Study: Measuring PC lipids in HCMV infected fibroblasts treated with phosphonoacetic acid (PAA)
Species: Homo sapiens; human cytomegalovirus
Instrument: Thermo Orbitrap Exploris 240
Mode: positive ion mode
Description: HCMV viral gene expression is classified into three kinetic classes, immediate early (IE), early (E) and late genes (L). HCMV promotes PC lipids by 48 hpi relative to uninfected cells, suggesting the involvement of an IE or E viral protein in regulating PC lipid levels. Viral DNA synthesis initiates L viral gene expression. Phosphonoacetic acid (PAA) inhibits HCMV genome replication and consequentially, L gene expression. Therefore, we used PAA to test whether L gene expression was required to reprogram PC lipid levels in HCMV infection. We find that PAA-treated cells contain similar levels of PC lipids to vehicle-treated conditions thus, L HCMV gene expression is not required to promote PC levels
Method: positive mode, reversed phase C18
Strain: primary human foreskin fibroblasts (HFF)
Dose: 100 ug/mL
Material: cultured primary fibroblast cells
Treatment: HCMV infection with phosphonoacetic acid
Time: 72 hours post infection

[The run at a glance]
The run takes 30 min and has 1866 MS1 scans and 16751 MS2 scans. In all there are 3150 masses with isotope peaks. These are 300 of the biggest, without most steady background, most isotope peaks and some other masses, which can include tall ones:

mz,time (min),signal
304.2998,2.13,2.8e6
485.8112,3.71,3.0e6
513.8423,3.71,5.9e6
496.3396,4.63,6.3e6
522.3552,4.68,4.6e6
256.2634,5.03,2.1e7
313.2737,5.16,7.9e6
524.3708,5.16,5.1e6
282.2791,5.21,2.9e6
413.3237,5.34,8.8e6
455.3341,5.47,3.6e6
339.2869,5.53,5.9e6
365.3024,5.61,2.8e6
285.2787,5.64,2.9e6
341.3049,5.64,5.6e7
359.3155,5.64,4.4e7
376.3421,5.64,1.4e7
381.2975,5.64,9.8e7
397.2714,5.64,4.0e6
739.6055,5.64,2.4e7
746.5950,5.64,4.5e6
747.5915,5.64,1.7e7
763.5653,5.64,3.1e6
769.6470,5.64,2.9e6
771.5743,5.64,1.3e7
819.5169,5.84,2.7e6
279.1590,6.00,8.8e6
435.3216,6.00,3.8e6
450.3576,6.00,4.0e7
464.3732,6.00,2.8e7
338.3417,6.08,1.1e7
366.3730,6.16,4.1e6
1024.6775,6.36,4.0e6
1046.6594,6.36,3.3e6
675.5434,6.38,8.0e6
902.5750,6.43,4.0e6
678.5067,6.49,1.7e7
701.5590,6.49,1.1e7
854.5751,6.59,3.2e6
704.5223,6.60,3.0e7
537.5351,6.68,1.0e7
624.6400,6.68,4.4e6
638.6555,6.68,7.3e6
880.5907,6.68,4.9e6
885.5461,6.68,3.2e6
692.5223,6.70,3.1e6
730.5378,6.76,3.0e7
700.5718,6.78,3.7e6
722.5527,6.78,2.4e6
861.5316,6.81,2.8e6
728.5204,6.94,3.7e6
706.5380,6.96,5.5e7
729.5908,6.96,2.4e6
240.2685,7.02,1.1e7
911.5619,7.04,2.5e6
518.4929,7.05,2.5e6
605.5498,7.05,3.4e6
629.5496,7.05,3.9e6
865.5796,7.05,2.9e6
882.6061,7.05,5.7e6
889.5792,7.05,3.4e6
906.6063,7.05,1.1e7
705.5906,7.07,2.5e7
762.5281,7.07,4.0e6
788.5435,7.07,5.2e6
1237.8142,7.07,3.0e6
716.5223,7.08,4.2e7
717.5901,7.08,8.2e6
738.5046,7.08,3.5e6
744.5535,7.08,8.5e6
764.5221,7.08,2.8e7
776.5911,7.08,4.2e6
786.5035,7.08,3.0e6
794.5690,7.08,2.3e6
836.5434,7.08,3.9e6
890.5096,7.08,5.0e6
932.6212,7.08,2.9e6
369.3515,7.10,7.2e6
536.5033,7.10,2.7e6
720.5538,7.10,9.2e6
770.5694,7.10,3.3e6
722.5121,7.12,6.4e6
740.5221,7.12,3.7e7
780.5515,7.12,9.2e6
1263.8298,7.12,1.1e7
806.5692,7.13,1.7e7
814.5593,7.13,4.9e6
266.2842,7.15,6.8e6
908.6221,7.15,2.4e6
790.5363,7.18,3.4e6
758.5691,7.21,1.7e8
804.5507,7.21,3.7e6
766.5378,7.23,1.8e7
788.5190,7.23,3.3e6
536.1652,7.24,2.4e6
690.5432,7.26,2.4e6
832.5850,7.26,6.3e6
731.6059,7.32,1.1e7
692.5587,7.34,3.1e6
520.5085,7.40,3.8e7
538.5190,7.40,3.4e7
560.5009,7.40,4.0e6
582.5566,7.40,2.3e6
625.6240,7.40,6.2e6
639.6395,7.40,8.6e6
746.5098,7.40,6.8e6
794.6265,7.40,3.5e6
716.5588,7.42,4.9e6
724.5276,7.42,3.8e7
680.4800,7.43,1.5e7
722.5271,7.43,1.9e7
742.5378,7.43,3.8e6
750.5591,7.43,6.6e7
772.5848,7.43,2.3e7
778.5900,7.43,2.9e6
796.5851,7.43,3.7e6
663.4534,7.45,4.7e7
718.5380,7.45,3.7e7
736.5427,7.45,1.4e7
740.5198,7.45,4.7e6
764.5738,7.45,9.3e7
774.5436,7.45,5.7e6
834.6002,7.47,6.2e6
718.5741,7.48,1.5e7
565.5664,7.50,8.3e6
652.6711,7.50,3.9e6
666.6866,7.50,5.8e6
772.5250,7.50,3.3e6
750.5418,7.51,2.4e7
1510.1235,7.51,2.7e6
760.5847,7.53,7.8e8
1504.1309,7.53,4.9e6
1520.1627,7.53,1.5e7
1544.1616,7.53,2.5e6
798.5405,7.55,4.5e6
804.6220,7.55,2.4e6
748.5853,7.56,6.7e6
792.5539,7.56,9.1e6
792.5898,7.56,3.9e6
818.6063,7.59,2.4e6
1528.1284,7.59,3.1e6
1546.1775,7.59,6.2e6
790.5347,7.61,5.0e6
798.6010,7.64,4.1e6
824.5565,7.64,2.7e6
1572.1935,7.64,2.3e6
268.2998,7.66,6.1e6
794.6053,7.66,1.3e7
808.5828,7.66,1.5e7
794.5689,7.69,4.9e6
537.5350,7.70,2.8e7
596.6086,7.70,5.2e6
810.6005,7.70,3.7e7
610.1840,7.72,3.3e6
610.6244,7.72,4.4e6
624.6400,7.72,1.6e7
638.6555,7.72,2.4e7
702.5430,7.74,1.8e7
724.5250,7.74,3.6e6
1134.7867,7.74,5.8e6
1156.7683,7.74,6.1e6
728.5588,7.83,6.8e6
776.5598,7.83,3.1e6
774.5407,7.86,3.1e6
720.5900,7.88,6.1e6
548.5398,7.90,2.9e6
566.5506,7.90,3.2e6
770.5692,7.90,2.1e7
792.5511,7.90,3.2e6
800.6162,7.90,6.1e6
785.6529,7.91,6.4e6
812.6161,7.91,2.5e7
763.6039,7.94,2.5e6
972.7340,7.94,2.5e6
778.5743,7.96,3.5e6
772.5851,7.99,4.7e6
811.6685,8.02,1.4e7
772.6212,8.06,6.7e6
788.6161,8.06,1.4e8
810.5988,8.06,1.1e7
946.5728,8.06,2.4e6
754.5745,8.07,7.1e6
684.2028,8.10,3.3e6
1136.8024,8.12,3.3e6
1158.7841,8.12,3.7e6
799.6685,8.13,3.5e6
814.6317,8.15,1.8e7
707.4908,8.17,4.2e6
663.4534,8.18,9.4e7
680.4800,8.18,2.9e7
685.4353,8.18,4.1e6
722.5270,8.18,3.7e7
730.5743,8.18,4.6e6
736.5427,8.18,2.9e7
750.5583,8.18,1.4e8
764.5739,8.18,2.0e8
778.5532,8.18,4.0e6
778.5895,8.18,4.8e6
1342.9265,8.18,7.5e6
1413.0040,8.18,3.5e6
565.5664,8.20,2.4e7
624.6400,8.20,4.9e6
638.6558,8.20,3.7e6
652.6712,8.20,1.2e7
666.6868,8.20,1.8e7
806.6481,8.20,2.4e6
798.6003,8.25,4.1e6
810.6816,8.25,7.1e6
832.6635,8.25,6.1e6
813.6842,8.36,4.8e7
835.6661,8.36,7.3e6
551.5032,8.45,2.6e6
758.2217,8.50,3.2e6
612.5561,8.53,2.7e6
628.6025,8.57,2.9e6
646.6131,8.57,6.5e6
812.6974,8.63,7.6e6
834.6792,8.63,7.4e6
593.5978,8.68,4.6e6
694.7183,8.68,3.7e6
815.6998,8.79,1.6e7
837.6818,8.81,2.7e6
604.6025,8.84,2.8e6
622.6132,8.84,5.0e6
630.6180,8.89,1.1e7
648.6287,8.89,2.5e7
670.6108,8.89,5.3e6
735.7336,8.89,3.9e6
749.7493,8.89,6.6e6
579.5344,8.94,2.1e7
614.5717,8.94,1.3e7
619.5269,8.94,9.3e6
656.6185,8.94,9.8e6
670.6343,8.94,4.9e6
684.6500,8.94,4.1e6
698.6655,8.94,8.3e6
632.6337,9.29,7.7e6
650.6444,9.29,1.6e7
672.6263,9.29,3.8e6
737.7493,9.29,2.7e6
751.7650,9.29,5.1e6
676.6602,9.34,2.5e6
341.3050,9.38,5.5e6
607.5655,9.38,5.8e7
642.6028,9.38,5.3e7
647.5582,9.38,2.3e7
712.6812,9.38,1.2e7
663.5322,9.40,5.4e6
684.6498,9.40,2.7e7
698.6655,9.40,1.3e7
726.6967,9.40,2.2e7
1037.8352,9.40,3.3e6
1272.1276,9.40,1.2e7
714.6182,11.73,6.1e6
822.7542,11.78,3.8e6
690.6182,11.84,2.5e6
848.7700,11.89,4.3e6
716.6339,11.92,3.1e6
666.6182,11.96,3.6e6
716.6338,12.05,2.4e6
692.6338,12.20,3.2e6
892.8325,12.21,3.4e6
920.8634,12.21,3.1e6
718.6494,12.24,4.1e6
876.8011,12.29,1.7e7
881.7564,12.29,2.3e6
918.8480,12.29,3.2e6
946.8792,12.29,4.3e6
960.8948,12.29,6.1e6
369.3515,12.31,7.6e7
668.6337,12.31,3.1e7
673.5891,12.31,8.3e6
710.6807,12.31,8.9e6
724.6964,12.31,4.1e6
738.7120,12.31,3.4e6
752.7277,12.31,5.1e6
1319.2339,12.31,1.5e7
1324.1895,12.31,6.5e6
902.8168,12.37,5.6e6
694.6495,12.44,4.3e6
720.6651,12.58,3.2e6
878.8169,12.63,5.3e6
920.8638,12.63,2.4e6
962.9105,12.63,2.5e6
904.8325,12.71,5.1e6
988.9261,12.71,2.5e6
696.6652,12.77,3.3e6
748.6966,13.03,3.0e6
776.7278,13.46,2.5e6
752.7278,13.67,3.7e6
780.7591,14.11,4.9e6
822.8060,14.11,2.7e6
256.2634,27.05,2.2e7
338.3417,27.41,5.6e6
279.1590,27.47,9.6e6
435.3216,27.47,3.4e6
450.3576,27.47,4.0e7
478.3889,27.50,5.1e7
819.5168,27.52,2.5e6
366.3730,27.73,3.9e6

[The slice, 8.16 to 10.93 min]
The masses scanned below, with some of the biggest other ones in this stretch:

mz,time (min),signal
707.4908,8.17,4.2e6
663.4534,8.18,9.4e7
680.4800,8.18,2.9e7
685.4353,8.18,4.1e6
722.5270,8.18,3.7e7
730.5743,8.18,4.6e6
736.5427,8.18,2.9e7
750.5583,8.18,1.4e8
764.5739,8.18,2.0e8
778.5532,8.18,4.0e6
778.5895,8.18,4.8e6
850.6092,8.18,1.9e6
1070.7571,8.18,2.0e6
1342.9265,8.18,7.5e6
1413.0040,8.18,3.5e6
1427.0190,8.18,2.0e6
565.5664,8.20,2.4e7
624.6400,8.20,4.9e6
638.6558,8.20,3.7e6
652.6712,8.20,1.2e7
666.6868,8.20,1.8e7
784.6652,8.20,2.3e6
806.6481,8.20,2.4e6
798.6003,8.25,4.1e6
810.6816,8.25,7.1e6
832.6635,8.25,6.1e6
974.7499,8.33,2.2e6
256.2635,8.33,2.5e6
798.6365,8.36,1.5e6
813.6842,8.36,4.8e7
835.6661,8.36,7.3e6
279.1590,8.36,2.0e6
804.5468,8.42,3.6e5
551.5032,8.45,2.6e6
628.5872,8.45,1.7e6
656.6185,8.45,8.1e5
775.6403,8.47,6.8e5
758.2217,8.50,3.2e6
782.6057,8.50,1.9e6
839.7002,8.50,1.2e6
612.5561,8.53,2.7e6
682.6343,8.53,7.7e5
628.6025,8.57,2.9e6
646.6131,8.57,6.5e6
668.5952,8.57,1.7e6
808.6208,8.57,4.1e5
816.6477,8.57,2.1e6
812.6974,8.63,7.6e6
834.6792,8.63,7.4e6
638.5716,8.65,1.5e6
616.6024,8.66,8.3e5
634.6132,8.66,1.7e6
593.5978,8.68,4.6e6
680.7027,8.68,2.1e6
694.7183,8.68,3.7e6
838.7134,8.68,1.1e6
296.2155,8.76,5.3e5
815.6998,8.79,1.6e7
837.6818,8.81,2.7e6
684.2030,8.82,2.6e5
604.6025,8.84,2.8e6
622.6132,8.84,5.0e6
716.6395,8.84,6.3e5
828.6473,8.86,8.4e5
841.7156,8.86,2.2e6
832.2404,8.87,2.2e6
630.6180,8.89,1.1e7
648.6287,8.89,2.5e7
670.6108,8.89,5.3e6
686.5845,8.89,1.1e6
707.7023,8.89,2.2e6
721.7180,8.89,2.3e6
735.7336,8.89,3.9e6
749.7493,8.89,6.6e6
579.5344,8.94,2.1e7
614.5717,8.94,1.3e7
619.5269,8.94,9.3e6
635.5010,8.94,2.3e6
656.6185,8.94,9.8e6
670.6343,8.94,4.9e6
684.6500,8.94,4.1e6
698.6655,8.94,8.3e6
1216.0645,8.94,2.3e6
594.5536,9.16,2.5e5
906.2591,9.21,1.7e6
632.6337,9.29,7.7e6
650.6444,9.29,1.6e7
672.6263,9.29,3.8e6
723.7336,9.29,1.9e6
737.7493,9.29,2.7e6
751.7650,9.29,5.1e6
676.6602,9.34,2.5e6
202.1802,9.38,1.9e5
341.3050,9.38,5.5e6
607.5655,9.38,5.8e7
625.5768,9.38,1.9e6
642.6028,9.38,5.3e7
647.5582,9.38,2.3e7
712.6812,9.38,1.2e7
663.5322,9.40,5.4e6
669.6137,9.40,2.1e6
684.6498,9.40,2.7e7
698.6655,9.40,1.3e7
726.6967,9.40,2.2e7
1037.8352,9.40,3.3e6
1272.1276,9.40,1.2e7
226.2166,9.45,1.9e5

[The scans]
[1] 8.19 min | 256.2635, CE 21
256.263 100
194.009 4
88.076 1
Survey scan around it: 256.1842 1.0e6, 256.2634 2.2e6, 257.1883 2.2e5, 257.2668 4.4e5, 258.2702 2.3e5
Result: Best ion formula, uncertain: C16H34NO+. A better scan would help confirm this.

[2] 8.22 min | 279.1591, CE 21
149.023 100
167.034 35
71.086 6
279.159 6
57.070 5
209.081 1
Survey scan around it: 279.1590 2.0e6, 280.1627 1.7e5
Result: Tentatively MEHP, CCCCC(CC)COC(=O)c1ccccc1C(=O)O (C16H22O4, [M+H]+).
Structure candidates for C16H22O4 [M+H]+, most likely first: MEHP, CCCCC(CC)COC(=O)c1ccccc1C(=O)O 67% | Octyl hydrogen phthalate, CCCCCCCCOC(=O)c1ccccc1C(=O)O 4% | something else 29%
Annotated peaks: 279.159 C16H23O4+ precursor | 167.034 C8H7O4+ | 149.023 C8H5O3+ | 71.086 C5H11+ | 57.070 C4H9+

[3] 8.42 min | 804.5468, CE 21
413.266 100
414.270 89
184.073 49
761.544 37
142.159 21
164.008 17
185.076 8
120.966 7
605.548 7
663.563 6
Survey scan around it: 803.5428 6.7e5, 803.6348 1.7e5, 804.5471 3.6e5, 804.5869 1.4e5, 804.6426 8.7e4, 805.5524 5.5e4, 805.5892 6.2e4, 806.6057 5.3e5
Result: No confident formula. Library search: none.

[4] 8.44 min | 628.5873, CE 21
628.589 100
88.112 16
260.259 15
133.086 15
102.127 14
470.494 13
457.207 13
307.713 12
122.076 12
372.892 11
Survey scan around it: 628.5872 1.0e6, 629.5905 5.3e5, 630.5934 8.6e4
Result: Best ion formula, uncertain: C38H78NO5+.
Annotated peaks: 628.589 C38H78NO5+ precursor | 470.494 C30H64NO2+ | 260.259 C15H34NO2+ | 102.127 C6H16N+ | 88.112 C5H14N+

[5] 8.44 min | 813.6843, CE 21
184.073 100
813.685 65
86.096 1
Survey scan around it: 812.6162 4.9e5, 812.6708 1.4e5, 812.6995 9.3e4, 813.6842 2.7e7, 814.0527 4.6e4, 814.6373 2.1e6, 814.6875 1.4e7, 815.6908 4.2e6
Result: Likely formula C47H93N2O6P ([M+H]+, ion C47H94N2O6P+).
Annotated peaks: 813.685 C47H94N2O6P+ precursor | 184.073 C5H15NO4P+

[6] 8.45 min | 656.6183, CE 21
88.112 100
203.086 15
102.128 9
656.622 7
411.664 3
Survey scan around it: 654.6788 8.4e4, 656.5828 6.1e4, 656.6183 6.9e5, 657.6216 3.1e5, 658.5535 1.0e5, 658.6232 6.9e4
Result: Best ion formula, uncertain: C40H82NO5+. A better scan would help confirm this.
Annotated peaks: 656.622 C40H82NO5+ precursor | 102.128 C6H16N+ | 88.112 C5H14N+

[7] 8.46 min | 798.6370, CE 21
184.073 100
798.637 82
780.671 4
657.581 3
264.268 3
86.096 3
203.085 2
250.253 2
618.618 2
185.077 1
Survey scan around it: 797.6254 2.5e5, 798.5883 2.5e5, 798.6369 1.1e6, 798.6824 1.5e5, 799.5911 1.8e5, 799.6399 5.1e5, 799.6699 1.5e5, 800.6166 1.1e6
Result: Level 3: PC O-38:3 | C46H88NO7P | [M+H]+.
Annotated peaks: 798.637 C46H89NO7P+ precursor | 184.073 C5H15NO4P+

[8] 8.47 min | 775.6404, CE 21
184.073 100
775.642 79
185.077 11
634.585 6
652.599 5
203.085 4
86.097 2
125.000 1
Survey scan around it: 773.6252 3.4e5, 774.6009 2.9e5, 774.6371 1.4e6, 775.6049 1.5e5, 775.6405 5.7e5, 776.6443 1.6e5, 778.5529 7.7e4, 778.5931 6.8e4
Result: [M+H]+ of PC O-36:1, C44H88NO7P. What was isolated is the M+1 isotope of that ion.

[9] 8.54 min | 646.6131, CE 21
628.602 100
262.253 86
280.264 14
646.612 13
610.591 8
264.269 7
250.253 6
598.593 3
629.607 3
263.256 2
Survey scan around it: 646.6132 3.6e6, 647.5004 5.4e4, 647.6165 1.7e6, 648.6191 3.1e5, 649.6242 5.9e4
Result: Composition C42H80NO3+; not identified further.
Annotated peaks: 646.612 C42H80NO3+ precursor | 628.602 C42H78NO2+ (loss of H2O) | 610.591 C42H76NO+ (loss of 2 H2O) | 280.264 C18H34NO+ | 264.269 C18H34N+ | 262.253 C18H32N+ | 250.253 C17H32N+

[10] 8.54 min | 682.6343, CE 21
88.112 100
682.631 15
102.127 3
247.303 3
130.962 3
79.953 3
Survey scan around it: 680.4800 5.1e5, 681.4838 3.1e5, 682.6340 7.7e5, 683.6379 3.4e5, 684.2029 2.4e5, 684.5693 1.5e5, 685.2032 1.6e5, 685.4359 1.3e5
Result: Best ion formula, uncertain: C42H84NO5+.
Annotated peaks: 682.631 C42H84NO5+ precursor | 88.112 C5H14N+

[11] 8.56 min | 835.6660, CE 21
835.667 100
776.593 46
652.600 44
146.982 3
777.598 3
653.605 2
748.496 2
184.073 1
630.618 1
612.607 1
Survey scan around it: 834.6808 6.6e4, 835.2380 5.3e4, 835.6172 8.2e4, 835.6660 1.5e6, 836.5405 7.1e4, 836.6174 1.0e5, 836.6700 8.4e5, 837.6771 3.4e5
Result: Comes out with scan 5, and the two masses fit one molecule, C47H93N2O6P, as [M+H]+ there and [M+Na]+ here. [M+Na]+ of SM 42:2;O2, C47H93N2O6P.
Annotated peaks: 835.667 C47H93N2NaO6P+ precursor | 776.593 C44H84NNaO6P+ (loss of C3H9N) | 652.600 C42H79NNaO2+ | 146.982 C2H5NaO4P+

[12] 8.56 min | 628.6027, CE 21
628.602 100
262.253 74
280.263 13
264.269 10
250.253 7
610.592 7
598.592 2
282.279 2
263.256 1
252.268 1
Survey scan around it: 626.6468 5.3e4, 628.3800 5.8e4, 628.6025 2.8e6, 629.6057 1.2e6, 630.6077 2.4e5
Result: Elutes with scan 9, and the two masses fit one molecule, C42H79NO3, as [M+H]+ there and [M+H-H2O]+ here. That would make the ion C42H78NO2+.
Annotated peaks: 628.602 C42H78NO2+ precursor | 610.592 C42H76NO+ (loss of H2O) | 280.263 C18H34NO+ | 264.269 C18H34N+ | 262.253 C18H32N+ | 250.253 C17H32N+

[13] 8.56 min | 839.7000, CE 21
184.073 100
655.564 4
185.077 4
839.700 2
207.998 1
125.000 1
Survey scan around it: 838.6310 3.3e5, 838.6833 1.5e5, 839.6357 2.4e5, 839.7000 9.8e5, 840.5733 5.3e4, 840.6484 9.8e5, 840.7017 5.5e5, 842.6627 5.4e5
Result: Level 3: SM 44:3;O2 | C49H95N2O6P | [M+H]+. Only the total of carbons and double bonds is known.
Annotated peaks: 839.700 C49H96N2O6P+ precursor | 184.073 C5H15NO4P+

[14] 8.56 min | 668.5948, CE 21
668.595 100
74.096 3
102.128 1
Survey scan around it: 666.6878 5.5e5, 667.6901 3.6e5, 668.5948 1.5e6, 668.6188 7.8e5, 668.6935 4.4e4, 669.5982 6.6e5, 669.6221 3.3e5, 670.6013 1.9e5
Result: Elutes with scan 9, and the two masses fit one molecule, C42H79NO3, as [M+H]+ there and [M+Na]+ here. [M+Na]+ of Cer 42:3;O2, C42H79NO3. Another ion of the same compound would help confirm this.
Annotated peaks: 668.595 C42H79NNaO3+ precursor | 102.128 C6H16N+ | 74.096 C4H12N+

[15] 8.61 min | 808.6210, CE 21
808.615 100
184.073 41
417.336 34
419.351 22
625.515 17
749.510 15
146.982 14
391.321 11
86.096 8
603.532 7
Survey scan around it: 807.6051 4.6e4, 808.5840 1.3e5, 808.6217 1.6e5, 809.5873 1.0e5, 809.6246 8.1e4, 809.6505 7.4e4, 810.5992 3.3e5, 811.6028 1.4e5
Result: No confident formula. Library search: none.

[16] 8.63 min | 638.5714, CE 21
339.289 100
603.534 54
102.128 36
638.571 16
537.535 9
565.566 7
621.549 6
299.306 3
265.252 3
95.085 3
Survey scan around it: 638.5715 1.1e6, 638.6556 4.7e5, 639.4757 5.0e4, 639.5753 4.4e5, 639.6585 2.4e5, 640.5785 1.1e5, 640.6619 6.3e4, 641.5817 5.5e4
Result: Composition C39H76NO5+; not identified further.
Annotated peaks: 638.571 C39H76NO5+ precursor | 603.534 C39H71O4+ (loss of H2O + NH3) | 339.289 C21H39O3+

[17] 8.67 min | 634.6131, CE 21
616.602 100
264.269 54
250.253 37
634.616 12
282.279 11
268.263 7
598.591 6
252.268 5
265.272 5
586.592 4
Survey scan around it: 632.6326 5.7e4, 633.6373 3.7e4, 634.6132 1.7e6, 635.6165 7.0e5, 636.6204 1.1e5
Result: Level 3: Cer 41:2;O2 | C41H79NO3 | [M+H]+.
Annotated peaks: 634.616 C41H80NO3+ precursor | 616.602 C41H78NO2+ (loss of H2O) | 598.591 C41H76NO+ (loss of 2 H2O) | 586.592 C40H76NO+ (loss of CH4O2) | 282.279 C18H36NO+ | 268.263 C17H34NO+ | 264.269 C18H34N+ | 252.268 C17H34N+ | 250.253 C17H32N+

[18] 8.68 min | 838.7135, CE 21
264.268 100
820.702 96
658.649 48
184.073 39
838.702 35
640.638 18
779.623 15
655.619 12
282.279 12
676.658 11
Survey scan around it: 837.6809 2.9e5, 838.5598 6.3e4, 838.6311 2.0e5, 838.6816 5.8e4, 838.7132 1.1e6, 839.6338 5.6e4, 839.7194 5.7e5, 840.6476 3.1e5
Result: The fragments point to hexosylceramide: HexCer 18:1;O2/26:1, C50H95NO8, [M+H]+.
Annotated peaks: 820.702 C50H94NO7+ (loss of H2O) | 676.658 C44H86NO3+ | 658.649 C44H84NO2+ | 640.638 C44H82NO+ | 282.279 C18H36NO+ | 264.268 C18H34N+

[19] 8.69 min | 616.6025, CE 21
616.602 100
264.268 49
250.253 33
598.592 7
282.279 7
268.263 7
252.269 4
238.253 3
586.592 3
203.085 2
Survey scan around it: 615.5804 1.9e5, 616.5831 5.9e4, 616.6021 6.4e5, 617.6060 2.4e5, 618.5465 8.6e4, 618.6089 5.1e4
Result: Elutes with scan 17, and the two masses fit one molecule, C41H79NO3, as [M+H]+ there and [M+H-H2O]+ here. The ion is then C41H78NO2+.
Annotated peaks: 616.602 C41H78NO2+ precursor | 598.592 C41H76NO+ (loss of H2O) | 586.592 C40H76NO+ (loss of CH2O) | 282.279 C18H36NO+ | 268.263 C17H34NO+ | 264.268 C18H34N+ | 252.269 C17H34N+ | 250.253 C17H32N+ | 238.253 C16H32N+

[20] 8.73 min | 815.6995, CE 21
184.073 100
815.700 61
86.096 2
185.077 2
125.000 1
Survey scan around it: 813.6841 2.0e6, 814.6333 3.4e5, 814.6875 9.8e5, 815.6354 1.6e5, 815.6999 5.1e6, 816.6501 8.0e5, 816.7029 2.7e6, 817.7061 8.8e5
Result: Likely formula C47H95N2O6P ([M+H]+, ion C47H96N2O6P+). Class: Sphingolipids.
Annotated peaks: 815.700 C47H96N2O6P+ precursor | 184.073 C5H15NO4P+

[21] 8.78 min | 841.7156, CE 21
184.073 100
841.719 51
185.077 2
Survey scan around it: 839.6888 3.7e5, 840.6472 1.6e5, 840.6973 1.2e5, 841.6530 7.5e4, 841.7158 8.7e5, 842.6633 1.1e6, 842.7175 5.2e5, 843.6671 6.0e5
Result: [M+H]+ of SM 44:2;O2, C49H97N2O6P.
Annotated peaks: 841.719 C49H98N2O6P+ precursor | 184.073 C5H15NO4P+

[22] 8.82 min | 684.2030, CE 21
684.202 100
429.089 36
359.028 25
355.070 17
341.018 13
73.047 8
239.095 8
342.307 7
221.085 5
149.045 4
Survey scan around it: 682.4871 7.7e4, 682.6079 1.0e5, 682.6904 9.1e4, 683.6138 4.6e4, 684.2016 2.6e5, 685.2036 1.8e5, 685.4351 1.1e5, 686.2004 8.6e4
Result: Likely siloxane background ion.

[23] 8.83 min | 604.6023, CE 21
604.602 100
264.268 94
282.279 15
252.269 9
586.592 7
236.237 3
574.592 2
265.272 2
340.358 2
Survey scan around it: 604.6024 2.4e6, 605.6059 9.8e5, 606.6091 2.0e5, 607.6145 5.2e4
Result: Composition C40H78NO2+; not identified further. Class: Sphingolipids.
Annotated peaks: 604.602 C40H78NO2+ precursor | 586.592 C40H76NO+ (loss of H2O) | 282.279 C18H36NO+ | 264.268 C18H34N+ | 252.269 C17H34N+

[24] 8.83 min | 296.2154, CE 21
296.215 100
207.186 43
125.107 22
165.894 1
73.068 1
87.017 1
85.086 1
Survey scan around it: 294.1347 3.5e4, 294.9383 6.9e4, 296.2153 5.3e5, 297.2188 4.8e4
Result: Formula candidates: C16H30N3S+, score 0.78. If C16H30N3S+: fragments: 207.186 C13H23N2+, 125.107 C7H13N2+. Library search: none.

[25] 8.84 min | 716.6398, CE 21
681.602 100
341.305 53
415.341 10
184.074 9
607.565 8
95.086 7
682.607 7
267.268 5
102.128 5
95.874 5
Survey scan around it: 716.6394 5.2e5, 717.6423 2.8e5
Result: Composition C42H86NO7+; not identified further.
Annotated peaks: 681.602 C42H81O6+ (loss of H2O + NH3) | 607.565 C39H75O4+ | 415.341 C24H47O5+ | 341.305 C21H41O3+ | 267.268 C18H35O+ | 95.086 C7H11+

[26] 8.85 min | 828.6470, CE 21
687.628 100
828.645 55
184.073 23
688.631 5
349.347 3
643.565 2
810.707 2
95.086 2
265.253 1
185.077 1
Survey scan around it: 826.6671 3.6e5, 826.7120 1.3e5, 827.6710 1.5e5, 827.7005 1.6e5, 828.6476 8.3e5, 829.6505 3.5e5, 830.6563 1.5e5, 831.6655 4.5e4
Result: Composition C47H91NO8P+; not identified further.
Annotated peaks: 828.645 C47H91NO8P+ precursor | 687.628 C45H83O4+ | 184.073 C5H15NO4P+

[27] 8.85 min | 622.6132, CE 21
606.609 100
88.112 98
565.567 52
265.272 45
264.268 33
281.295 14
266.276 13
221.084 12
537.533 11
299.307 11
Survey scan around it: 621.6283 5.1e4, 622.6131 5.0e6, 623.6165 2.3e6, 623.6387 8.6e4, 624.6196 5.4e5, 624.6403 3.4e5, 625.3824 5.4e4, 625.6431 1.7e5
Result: Best ion formula, uncertain: C40H80NO3+. Much of the strong signal is not assigned to this ion.

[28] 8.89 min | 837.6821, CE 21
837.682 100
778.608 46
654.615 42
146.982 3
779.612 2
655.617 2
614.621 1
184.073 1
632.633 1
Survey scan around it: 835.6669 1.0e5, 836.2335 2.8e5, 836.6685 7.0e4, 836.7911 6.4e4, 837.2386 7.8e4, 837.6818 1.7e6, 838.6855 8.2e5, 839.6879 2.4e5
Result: Appears at about the same time as scan 20, and the two masses fit one molecule, C47H95N2O6P, as [M+H]+ there and [M+Na]+ here. Likely the lipid SM 42:1;O2 (C47H95N2O6P, [M+Na]+).
Annotated peaks: 837.682 C47H95N2NaO6P+ precursor | 778.608 C44H86NNaO6P+ (loss of C3H9N) | 654.615 C42H81NNaO2+ | 146.982 C2H5NaO4P+

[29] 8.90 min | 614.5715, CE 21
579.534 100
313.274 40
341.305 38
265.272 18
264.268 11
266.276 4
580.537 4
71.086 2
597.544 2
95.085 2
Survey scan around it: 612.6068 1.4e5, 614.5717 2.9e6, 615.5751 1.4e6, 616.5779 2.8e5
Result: DG 16:0_18:0, C37H72O5, [M+NH4]+; diacylglycerol by its class-specific fragments.
Annotated peaks: 579.534 C37H71O4+ (loss of H2O + NH3) | 341.305 C21H41O3+ | 313.274 C19H37O3+ | 264.268 C18H34N+

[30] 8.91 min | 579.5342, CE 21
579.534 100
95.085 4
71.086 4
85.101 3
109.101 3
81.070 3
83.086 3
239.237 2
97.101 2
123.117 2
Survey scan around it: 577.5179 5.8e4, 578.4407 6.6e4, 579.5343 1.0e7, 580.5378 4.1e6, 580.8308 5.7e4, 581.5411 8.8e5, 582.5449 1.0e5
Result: Elutes with scan 29, which has this ion among its fragments, so it may be a piece formed before the scan. Going by this scan only: Composition C37H71O4+; not identified further.
Annotated peaks: 579.534 C37H71O4+ precursor | 239.237 C16H31O+ | 123.117 C9H15+ | 109.101 C8H13+ | 97.101 C7H13+ | 95.085 C7H11+ | 85.101 C6H13+ | 83.086 C6H11+ | 81.070 C6H9+ | 71.086 C5H11+

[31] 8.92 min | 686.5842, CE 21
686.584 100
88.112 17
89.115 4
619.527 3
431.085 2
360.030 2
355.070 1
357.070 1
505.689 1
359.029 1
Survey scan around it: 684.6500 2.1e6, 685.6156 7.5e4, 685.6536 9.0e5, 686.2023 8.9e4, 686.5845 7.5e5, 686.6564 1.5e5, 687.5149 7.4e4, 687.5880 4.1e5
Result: [M+K]+ of Cer 42:2;O2, C42H81NO3. Another ion of the same compound would help confirm this.
Annotated peaks: 686.584 C42H81KNO3+ precursor | 88.112 C5H14N+

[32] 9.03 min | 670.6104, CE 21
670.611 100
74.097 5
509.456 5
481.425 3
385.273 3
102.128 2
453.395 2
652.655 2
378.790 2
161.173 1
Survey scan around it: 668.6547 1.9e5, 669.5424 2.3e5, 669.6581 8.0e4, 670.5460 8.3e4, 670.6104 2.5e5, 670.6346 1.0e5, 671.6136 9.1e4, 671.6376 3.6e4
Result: Elutes with scan 31, and the two masses fit one molecule, C42H81NO3, as [M+K]+ there and [M+Na]+ here. [M+Na]+ of Cer 42:2;O2, C42H81NO3. Another ion of the same compound would help confirm this.
Annotated peaks: 670.611 C42H81NNaO3+ precursor | 102.128 C6H16N+ | 74.097 C4H12N+

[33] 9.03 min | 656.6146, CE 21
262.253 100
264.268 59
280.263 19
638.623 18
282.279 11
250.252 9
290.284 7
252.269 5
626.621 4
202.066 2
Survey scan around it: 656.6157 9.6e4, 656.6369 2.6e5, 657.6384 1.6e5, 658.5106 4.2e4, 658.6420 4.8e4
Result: Formula candidates: C47H78N+, score 0.30. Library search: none. The spectrum may be mixed.

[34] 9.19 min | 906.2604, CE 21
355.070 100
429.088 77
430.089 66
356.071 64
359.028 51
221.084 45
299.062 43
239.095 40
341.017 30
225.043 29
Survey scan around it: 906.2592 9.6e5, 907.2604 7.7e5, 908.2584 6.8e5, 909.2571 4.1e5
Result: No confident formula. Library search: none.

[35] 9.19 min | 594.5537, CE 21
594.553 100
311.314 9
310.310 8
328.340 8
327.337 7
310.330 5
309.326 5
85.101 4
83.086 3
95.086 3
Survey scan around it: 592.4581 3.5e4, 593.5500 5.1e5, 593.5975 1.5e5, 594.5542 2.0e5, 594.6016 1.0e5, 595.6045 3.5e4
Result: No confident formula. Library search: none.

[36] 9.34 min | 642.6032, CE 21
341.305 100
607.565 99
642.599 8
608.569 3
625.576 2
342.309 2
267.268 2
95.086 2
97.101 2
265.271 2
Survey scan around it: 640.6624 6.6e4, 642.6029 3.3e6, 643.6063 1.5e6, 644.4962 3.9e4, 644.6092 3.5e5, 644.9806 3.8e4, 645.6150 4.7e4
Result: [M+NH4]+ of DG 18:0_18:0, C39H76O5 (rule-based lipid annotation).
Annotated peaks: 642.599 C39H80NO5+ precursor | 607.565 C39H75O4+ (loss of H2O + NH3) | 341.305 C21H41O3+

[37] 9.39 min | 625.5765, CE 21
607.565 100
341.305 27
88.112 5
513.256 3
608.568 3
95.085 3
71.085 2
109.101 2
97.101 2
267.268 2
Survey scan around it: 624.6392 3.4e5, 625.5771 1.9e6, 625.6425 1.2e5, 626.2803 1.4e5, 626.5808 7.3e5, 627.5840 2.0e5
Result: Appears at about the same time as scan 36, and together they fit one molecule, C39H76O5, as [M+NH4]+ there and [M+H]+ here. The ion is then C39H77O5+.
Annotated peaks: 607.565 C39H75O4+ (loss of H2O) | 341.305 C21H41O3+

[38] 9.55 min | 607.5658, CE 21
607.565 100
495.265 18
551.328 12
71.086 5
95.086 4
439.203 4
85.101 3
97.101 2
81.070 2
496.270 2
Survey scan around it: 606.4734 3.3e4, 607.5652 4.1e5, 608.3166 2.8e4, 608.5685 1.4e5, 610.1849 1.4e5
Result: This mass peaks at the same time as that of scan 36, which has this ion among its fragments, so it may be a piece broken off in the ion source. Going by this scan only: Composition C39H75O4+; not identified further. A better scan would help confirm this.

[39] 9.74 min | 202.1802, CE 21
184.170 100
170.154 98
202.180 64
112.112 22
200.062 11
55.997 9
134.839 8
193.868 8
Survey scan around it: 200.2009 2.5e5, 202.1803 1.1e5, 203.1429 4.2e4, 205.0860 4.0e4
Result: Likely formula C11H23NO2 ([M+H]+, ion C11H24NO2+).
Structure candidates for C11H23NO2 [M+H]+, most likely first: 11-aminoundecanoicacid, NCCCCCCCCCCC(=O)O 11% | something else 89%
Annotated peaks: 202.180 C11H24NO2+ precursor | 184.170 C11H22NO+ (loss of H2O) | 170.154 C10H20NO+ (loss of CH4O) | 112.112 C7H14N+ (loss of C4H10O2)

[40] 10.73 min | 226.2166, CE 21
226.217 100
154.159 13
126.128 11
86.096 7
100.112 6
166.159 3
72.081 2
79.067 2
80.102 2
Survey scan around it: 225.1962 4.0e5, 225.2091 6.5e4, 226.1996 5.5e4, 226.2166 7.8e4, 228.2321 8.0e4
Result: Best ion formula, uncertain: C14H28NO+.
Annotated peaks: 226.217 C14H28NO+ precursor | 166.159 C11H20N+ (loss of C3H8O) | 154.159 C10H20N+ (loss of C4H8O) | 126.128 C8H16N+ | 100.112 C6H14N+ | 86.096 C5H12N+ | 72.081 C4H10N+

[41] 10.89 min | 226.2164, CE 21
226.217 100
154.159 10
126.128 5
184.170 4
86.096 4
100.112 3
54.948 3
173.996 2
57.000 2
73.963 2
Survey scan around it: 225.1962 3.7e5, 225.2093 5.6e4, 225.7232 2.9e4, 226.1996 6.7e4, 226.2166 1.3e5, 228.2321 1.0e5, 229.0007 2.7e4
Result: Composition C14H28NO+; not identified further.
Annotated peaks: 226.217 C14H28NO+ precursor | 184.170 C11H22NO+ (loss of C3H6) | 154.159 C10H20N+ (loss of C4H8O) | 126.128 C8H16N+ | 100.112 C6H14N+ | 86.096 C5H12N+

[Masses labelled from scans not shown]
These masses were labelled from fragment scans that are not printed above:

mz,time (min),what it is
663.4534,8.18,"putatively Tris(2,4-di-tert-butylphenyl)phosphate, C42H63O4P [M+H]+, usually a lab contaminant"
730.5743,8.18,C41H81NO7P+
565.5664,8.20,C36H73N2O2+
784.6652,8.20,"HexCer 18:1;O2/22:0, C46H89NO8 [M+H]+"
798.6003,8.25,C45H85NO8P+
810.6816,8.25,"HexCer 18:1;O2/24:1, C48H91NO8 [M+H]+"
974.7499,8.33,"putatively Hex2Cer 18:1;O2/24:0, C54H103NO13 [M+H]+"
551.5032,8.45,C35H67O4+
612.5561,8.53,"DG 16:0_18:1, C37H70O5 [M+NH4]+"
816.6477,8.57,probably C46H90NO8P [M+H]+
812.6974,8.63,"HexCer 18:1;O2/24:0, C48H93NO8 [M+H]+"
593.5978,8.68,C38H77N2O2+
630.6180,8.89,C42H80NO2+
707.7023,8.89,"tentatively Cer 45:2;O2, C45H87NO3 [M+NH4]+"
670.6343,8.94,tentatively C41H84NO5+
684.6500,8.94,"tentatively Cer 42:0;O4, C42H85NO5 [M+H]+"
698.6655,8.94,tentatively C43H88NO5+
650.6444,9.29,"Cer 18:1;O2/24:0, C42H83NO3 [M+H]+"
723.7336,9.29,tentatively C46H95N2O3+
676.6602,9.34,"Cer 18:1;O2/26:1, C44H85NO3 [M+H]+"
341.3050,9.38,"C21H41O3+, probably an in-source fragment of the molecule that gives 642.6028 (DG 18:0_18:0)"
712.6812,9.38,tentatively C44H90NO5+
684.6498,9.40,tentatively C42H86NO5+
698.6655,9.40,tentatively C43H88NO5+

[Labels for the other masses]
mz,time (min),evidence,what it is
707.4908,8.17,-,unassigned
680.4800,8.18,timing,"probably [M+NH4]+ of the molecule that gives 663.4534 (putatively Tris(2,4-di-tert-butylphenyl)phosphate), usually a lab contaminant"
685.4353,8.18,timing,"probably [M+Na]+ of the molecule that gives 663.4534 (putatively Tris(2,4-di-tert-butylphenyl)phosphate), usually a lab contaminant"
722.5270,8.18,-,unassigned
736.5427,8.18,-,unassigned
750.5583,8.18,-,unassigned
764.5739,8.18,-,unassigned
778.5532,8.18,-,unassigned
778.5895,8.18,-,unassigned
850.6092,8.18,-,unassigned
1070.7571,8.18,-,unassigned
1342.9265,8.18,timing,"probably [2M+NH4]+ of the molecule that gives 663.4534 (putatively Tris(2,4-di-tert-butylphenyl)phosphate), usually a lab contaminant"
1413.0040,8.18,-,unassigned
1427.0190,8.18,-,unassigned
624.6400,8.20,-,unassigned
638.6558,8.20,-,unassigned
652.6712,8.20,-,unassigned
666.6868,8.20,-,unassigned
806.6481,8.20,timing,probably [M+Na]+ of the molecule that gives 784.6652 (HexCer 18:1;O2/22:0)
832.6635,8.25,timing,probably [M+Na]+ of the molecule that gives 810.6816 (HexCer 18:1;O2/24:1)
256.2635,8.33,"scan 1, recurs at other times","tentatively C16H34NO+ (perhaps background, or a peak's tail)"
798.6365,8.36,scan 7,"PC O-38:3, C46H88NO7P [M+H]+"
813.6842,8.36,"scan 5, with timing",probably [M+H]+ of the molecule that gives 835.6661 (SM 42:2;O2)
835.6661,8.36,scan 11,"SM 42:2;O2, C47H93N2O6P [M+Na]+"
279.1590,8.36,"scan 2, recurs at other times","tentatively MEHP, C16H22O4 [M+H]+, usually a lab contaminant (perhaps background, or a peak's tail)"
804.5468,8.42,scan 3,unassigned
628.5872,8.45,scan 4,tentatively C38H78NO5+
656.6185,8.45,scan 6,tentatively C40H82NO5+
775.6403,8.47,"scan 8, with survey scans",probably an isotope peak of 774.6368
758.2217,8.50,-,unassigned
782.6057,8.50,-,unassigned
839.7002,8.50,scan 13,"SM 44:3;O2, C49H95N2O6P [M+H]+"
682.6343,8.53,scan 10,tentatively C42H84NO5+
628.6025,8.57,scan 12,C42H78NO2+
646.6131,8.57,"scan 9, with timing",probably [M+H]+ of the molecule that gives 668.5952 (likely Cer 42:3;O2)
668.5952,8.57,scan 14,"likely Cer 42:3;O2, C42H79NO3 [M+Na]+"
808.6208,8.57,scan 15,unassigned
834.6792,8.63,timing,probably [M+Na]+ of the molecule that gives 812.6974 (HexCer 18:1;O2/24:0)
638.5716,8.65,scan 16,C39H76NO5+
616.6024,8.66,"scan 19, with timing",probably [M+H-H2O]+ of the molecule that gives 634.6132 (Cer 41:2;O2)
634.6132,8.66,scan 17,"Cer 41:2;O2, C41H79NO3 [M+H]+"
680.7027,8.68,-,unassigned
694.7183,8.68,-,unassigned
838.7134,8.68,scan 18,"HexCer 18:1;O2/26:1, C50H95NO8 [M+H]+"
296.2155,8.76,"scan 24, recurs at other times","unassigned (perhaps background, or a peak's tail)"
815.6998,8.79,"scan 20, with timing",probably [M+H]+ of the molecule that gives 837.6818 (likely SM 42:1;O2)
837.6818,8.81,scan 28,"likely SM 42:1;O2, C47H95N2O6P [M+Na]+"
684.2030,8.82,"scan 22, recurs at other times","probably a siloxane background ion (perhaps background, or a peak's tail)"
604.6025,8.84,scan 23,C40H78NO2+
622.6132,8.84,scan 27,tentatively C40H80NO3+ (the spectrum may be mixed)
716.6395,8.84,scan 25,C42H86NO7+
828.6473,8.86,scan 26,C47H91NO8P+
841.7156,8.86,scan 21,"SM 44:2;O2, C49H97N2O6P [M+H]+"
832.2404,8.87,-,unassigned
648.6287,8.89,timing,probably [M+H]+ of the molecule that gives 670.6108 (likely Cer 42:2;O2)
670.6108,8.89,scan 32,"likely Cer 42:2;O2, C42H81NO3 [M+Na]+"
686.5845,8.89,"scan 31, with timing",probably [M+K]+ of the molecule that gives 670.6108 (likely Cer 42:2;O2)
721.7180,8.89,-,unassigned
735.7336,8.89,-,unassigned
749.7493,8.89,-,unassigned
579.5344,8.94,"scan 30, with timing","C37H71O4+, probably an in-source fragment of the molecule that gives 614.5717 (DG 16:0_18:0)"
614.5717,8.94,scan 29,"DG 16:0_18:0, C37H72O5 [M+NH4]+"
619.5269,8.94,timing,probably [M+Na]+ of the molecule that gives 614.5717 (DG 16:0_18:0)
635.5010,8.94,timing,probably [M+K]+ of the molecule that gives 614.5717 (DG 16:0_18:0)
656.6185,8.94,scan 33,unassigned
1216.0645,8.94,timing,probably [2M+Na]+ of the molecule that gives 614.5717 (DG 16:0_18:0)
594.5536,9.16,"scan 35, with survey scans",probably an isotope peak of 593.5501
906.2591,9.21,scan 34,unassigned
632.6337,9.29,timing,probably [M+H-H2O]+ of the molecule that gives 650.6444 (Cer 18:1;O2/24:0)
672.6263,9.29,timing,probably [M+Na]+ of the molecule that gives 650.6444 (Cer 18:1;O2/24:0)
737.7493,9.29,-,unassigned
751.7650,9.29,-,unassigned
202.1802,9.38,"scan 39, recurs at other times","probably C11H23NO2 [M+H]+ (perhaps background, or a peak's tail)"
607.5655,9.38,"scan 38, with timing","C39H75O4+, probably an in-source fragment of the molecule that gives 642.6028 (DG 18:0_18:0)"
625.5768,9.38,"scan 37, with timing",probably [M+H]+ of the molecule that gives 642.6028 (DG 18:0_18:0)
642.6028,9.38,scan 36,"DG 18:0_18:0, C39H76O5 [M+NH4]+"
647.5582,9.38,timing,probably [M+Na]+ of the molecule that gives 642.6028 (DG 18:0_18:0)
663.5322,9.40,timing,probably [M+K]+ of the molecule that gives 642.6028 (DG 18:0_18:0)
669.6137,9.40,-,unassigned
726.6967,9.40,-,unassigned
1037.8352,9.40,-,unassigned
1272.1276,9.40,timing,probably [2M+Na]+ of the molecule that gives 642.6028 (DG 18:0_18:0)
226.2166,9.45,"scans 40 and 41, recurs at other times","tentatively C14H28NO+ (perhaps background, or a peak's tail)"

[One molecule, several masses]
- At 8.18 min, 4 masses probably come from one molecule, putatively Tris(2,4-di-tert-butylphenyl)phosphate (C42H63O4P), usually a lab contaminant: 663.4534 [M+H]+, 685.4353 [M+Na]+, 680.4800 [M+NH4]+ and 1342.9265 [2M+NH4]+.
- At 8.20 min, 2 masses probably come from one molecule, HexCer 18:1;O2/22:0 (C46H89NO8): 784.6652 [M+H]+ and 806.6481 [M+Na]+.
- At 8.25 min, 2 masses probably come from one molecule, HexCer 18:1;O2/24:1 (C48H91NO8): 810.6816 [M+H]+ and 832.6635 [M+Na]+.
- At 8.36 min, 2 masses probably come from one molecule, SM 42:2;O2 (C47H93N2O6P): 835.6661 [M+Na]+ and 813.6842 [M+H]+.
- At 8.57 min, 2 masses probably come from one molecule, likely Cer 42:3;O2 (C42H79NO3): 668.5952 [M+Na]+ and 646.6131 [M+H]+.
- At 8.63 min, 2 masses probably come from one molecule, HexCer 18:1;O2/24:0 (C48H93NO8): 812.6974 [M+H]+ and 834.6792 [M+Na]+.
- At 8.66 min, 2 masses probably come from one molecule, Cer 41:2;O2 (C41H79NO3): 634.6132 [M+H]+ and 616.6024 [M+H-H2O]+.
- At 8.81 min, 2 masses probably come from one molecule, likely SM 42:1;O2 (C47H95N2O6P): 837.6818 [M+Na]+ and 815.6998 [M+H]+.
- At 8.89 min, 3 masses probably come from one molecule, likely Cer 42:2;O2 (C42H81NO3): 670.6108 [M+Na]+, 648.6287 [M+H]+ and 686.5845 [M+K]+.
- At 8.94 min, 5 masses probably come from one molecule, DG 16:0_18:0 (C37H72O5): 614.5717 [M+NH4]+, 619.5269 [M+Na]+, 635.5010 [M+K]+, 1216.0645 [2M+Na]+ and 579.5344 fragment.
- At 9.29 min, 3 masses probably come from one molecule, Cer 18:1;O2/24:0 (C42H83NO3): 650.6444 [M+H]+, 672.6263 [M+Na]+ and 632.6337 [M+H-H2O]+.
- At 9.38 min, 7 masses probably come from one molecule, DG 18:0_18:0 (C39H76O5): 642.6028 [M+NH4]+, 625.5768 [M+H]+, 647.5582 [M+Na]+, 663.5322 [M+K]+, 1272.1276 [2M+Na]+, 341.3050 fragment and 607.5655 fragment.